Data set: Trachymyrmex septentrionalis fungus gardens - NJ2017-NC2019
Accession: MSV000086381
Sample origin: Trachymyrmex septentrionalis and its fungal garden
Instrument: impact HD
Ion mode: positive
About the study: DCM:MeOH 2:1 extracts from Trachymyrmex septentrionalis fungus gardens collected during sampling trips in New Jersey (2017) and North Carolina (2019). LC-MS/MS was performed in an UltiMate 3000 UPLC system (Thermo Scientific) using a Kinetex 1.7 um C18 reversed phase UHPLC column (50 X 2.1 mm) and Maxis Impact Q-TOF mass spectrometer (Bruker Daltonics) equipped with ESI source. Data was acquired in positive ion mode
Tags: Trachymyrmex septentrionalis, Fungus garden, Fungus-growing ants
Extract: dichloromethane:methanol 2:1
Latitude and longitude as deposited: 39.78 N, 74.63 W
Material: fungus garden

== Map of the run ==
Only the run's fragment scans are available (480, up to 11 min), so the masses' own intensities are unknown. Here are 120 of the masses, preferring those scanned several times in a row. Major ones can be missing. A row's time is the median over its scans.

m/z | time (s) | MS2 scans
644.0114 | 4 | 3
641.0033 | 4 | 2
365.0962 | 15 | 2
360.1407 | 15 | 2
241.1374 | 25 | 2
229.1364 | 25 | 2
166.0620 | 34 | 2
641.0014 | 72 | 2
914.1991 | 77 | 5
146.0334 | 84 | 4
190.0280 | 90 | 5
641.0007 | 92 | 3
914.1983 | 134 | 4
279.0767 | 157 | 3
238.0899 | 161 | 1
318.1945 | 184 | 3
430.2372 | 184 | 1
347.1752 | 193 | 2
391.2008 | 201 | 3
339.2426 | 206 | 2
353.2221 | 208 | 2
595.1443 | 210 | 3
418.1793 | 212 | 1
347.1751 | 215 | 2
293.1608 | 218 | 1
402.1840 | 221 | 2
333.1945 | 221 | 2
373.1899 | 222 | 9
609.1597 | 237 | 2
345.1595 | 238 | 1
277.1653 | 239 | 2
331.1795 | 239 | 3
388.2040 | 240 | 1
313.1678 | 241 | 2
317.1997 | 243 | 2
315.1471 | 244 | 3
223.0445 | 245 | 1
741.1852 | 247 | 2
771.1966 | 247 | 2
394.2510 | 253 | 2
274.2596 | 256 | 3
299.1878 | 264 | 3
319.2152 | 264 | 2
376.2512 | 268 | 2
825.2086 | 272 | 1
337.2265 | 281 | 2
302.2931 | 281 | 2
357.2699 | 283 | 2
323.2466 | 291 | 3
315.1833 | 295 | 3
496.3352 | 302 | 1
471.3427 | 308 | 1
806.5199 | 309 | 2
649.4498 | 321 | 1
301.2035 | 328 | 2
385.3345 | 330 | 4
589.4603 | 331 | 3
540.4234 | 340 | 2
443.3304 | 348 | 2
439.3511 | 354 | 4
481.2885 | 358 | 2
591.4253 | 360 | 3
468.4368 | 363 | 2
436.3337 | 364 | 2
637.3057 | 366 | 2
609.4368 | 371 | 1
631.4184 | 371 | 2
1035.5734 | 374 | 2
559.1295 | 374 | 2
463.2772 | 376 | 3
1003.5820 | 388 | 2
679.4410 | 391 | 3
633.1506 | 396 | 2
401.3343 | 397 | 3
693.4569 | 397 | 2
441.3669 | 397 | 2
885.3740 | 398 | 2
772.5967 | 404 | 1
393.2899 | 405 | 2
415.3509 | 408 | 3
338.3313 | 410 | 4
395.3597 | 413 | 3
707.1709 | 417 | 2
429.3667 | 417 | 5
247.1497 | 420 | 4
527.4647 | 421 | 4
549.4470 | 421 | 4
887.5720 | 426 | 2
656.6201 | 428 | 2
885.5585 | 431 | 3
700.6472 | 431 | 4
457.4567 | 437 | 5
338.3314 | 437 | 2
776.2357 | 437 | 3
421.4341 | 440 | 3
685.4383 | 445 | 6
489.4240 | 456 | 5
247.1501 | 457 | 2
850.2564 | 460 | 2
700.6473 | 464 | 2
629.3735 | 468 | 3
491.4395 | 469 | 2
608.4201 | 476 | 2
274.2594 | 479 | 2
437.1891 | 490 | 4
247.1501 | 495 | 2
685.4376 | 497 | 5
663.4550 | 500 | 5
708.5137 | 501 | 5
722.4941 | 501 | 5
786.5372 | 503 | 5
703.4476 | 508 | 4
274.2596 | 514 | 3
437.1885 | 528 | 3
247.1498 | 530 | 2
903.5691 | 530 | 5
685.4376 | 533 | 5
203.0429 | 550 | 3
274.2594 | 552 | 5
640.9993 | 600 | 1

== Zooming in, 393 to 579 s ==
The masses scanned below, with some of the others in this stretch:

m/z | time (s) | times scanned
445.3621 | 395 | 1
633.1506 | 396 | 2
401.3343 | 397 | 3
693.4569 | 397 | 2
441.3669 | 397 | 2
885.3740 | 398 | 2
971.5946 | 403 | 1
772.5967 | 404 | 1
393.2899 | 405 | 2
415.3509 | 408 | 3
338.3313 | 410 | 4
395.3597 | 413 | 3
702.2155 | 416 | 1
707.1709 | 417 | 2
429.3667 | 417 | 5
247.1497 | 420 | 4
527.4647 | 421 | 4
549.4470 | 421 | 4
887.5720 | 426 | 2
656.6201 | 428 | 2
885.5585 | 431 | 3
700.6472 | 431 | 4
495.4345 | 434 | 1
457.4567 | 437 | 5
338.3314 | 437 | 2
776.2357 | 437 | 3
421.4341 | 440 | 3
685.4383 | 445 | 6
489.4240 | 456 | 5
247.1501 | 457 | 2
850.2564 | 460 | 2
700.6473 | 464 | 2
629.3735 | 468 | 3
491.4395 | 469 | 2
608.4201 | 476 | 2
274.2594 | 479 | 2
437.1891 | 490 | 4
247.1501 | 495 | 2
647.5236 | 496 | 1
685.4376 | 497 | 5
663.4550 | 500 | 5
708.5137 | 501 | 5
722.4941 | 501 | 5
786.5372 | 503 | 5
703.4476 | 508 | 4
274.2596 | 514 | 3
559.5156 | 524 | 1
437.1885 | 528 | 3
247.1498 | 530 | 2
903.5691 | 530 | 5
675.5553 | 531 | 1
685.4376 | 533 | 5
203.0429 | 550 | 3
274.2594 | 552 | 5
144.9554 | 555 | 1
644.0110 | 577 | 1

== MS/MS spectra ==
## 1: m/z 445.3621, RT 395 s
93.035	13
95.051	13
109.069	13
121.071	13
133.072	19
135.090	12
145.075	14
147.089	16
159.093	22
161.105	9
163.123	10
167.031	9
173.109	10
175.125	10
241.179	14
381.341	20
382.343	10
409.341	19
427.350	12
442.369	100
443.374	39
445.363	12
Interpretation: Precursor loses H2O to 427.350, 2 H2O to 409.341. Small ions: 163.123 C10H15N2+.

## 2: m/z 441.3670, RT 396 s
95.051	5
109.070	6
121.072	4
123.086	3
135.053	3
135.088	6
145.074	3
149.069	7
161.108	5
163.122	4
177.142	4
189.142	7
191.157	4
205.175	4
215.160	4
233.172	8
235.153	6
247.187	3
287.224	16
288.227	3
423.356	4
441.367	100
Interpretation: Precursor loses H2O to 423.356.

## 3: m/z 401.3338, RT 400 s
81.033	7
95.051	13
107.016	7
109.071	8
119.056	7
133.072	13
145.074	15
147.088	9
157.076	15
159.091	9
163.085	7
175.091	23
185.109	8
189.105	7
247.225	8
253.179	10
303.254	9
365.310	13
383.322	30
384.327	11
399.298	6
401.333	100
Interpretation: Precursor loses H2O to 383.322. Small ions: 157.076 C10H9N2+, 81.033 C5H5O+.

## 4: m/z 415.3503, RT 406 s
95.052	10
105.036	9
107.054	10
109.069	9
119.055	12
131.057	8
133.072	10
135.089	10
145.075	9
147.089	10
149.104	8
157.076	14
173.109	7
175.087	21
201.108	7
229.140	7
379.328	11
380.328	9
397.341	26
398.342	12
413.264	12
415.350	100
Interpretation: Precursor loses 2 H2O to 379.328. Small ions: 157.076 C10H9N2+.

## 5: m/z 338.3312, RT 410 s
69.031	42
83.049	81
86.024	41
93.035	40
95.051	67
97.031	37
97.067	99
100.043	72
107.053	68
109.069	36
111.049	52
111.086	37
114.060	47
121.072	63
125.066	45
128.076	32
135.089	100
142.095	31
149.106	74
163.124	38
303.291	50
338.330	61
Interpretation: Small ions: 86.024 C3H4NO2+, 83.049 C5H7O+.

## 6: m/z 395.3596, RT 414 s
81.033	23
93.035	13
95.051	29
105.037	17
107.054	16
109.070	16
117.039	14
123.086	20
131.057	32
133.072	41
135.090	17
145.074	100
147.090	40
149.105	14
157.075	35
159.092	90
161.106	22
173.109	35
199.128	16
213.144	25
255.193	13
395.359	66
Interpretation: Small ions: 159.092 C10H11N2+, 81.033 C5H5O+.

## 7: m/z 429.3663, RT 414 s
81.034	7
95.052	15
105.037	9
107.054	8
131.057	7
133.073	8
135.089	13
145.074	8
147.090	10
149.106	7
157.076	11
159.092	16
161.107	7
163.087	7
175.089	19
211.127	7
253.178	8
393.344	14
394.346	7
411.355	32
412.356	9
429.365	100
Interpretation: Precursor loses H2O to 411.355, 2 H2O to 393.344. Small ions: 161.107 C10H13N2+, 157.076 C10H9N2+, 81.034 C5H5O+.

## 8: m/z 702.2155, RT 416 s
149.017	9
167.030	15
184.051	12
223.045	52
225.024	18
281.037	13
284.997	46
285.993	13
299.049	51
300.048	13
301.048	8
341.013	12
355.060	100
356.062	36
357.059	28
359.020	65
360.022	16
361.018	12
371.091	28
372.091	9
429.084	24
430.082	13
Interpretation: Formula candidates: C32H36N3O15+ 0.12.

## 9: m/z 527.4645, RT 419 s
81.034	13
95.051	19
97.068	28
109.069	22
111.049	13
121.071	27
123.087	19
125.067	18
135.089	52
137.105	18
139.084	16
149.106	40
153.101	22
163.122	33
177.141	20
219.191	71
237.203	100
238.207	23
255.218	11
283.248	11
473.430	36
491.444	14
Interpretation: Small ions: 81.034 C5H5O+.

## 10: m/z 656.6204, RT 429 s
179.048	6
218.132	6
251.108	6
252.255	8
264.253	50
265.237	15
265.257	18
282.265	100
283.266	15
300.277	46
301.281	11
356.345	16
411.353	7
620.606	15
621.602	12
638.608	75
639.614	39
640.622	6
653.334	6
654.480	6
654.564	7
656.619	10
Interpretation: Best ion formula, uncertain: C40H82NO5+. Some main peaks are unassigned, so the spectrum may be mixed.

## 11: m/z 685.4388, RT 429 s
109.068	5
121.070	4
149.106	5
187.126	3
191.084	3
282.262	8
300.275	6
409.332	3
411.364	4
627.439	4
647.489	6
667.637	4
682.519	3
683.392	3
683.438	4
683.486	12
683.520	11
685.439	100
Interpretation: Best ion formula, uncertain: C42H63NaO4P+. Another ion of the same compound would help confirm this.

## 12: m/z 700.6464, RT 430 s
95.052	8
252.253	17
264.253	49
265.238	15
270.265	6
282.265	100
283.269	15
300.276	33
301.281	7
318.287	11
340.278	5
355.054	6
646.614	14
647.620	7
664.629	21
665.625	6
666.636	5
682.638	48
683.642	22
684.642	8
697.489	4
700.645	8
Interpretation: Best ion formula, uncertain: C42H86NO6+. A better scan would help confirm this. Some main peaks are unassigned, so the spectrum may be mixed.

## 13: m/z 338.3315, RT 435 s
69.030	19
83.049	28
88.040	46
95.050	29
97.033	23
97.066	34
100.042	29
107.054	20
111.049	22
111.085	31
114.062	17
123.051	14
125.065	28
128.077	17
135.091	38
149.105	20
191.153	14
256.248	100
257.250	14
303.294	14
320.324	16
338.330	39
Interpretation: Precursor loses H2O + NH3 to 303.294. Small ions: 135.091 C8H11N2+, 83.049 C5H7O+.

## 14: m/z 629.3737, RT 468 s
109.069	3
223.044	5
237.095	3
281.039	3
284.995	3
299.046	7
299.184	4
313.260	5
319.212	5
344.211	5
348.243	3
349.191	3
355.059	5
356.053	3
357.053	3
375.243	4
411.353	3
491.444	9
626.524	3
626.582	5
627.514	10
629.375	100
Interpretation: Best ion formula, uncertain: C38H55NaO4P+. Another ion of the same compound would help confirm this.

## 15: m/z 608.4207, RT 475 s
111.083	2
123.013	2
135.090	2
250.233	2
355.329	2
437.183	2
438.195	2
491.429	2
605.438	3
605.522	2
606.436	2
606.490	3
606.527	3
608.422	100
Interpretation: Best ion formula, uncertain: C36H60NNaO3P+. Another ion of the same compound would help confirm this.

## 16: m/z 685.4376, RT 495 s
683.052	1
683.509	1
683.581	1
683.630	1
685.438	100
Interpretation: Composition C42H63NaO4P+; not identified further. Another ion of the same compound would help confirm this.

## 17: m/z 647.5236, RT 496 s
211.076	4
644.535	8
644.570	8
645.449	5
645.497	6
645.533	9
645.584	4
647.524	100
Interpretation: Likely inorganic or metal-containing ion. Confidence 0.65.

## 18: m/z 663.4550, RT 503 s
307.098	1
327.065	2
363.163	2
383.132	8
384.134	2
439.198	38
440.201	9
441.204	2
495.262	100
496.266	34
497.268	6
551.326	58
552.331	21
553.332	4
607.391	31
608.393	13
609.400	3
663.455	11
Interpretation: Composition C42H64O4P+; not identified further. A better scan would help confirm this.

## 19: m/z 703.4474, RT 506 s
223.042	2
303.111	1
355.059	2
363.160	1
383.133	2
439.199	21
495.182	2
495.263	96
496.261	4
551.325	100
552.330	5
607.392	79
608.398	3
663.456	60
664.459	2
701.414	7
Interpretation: Best ion formula, uncertain: C42H65NaO5P+. Confidence 0.87.
Peak formulas, by exact mass:
  439.199: C24H33NaO4P+
  495.263: C28H41NaO4P+
  551.325: C32H49NaO4P+
  607.392: C38H56O4P+
  663.456: C42H64O4P+

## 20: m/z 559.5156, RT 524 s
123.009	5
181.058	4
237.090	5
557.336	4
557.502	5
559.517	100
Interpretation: Likely inorganic or metal-containing ion. A better scan would help confirm this. Confidence 0.78.

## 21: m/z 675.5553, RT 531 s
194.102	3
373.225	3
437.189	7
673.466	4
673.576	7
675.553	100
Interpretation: Likely inorganic or metal-containing ion. A better scan would help confirm this. Confidence 0.78.

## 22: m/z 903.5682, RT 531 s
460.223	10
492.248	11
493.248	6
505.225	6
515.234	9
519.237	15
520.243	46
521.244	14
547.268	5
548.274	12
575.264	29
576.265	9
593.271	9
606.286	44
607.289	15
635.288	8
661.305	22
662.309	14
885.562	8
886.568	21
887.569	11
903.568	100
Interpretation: C55H75N4O7+; most likely C55H74N4O7 as [M+H]+. No structure assigned. A better scan would help confirm this. Confidence 0.76.
Peak formulas, by exact mass:
  460.223: C27H30N3O4+
  493.248: C32H33N2O3+
  505.225: C33H31NO4+•
  515.234: C34H31N2O3+
  520.243: C29H34N3O6+
  547.268: C33H39O7+
  548.274: C31H38N3O6+
  575.264: C35H35N4O4+
  606.286: C38H40NO6+
  661.305: C41H43NO7+•
  662.309: C39H42N4O6+•
  903.568: C55H75N4O7+ precursor

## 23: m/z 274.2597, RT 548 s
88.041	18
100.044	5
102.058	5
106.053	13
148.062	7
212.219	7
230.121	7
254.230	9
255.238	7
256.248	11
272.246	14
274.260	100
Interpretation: Precursor loses H2O to 256.248.

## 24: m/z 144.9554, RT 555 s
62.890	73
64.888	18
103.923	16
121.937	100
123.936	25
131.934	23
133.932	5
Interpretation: Likely inorganic or metal-containing ion. Confidence 0.80.

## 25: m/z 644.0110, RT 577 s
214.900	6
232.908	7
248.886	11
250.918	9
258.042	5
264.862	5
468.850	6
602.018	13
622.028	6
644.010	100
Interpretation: Likely inorganic or metal-containing ion. Confidence 0.65.

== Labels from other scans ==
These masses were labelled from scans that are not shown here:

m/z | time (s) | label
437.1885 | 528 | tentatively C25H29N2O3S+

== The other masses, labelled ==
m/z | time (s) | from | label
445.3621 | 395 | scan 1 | unlabelled
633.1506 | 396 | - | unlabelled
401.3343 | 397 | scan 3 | unlabelled
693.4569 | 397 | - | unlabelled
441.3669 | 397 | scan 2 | unlabelled
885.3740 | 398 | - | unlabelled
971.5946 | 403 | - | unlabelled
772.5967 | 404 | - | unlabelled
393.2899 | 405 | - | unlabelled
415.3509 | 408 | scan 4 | unlabelled
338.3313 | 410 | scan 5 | unlabelled
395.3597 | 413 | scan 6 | unlabelled
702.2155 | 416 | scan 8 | unlabelled
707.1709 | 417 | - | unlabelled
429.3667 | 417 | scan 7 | unlabelled
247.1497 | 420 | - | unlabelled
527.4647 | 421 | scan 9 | unlabelled
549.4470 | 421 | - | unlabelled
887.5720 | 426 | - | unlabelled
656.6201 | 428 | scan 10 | tentatively C40H82NO5+ (the spectrum may be mixed)
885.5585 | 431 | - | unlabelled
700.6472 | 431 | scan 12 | tentatively C42H86NO6+ (the spectrum may be mixed)
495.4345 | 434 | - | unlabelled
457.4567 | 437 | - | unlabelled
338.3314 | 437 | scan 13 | unlabelled
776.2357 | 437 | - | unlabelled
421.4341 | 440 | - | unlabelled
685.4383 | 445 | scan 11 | tentatively C42H63NaO4P+
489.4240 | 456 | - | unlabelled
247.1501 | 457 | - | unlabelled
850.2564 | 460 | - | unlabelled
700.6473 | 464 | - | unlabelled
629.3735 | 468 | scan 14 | tentatively C38H55NaO4P+
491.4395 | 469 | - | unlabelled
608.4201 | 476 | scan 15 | tentatively C36H60NNaO3P+
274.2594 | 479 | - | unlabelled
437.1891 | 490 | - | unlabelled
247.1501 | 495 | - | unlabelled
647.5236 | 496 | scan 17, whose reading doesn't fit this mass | unlabelled
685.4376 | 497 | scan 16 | probably C42H63NaO4P+
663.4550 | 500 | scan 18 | probably C42H64O4P+
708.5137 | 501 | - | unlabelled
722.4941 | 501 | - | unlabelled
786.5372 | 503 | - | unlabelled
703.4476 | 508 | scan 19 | tentatively C42H65NaO5P+
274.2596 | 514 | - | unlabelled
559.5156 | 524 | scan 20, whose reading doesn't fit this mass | unlabelled
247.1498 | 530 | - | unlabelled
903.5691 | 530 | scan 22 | probably C55H74N4O7 [M+H]+
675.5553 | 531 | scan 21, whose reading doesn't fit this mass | unlabelled
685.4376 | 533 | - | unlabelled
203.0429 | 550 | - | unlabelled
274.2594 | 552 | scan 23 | unlabelled
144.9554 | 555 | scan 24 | probably an inorganic or metal-containing ion
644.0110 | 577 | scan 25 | probably an inorganic or metal-containing ion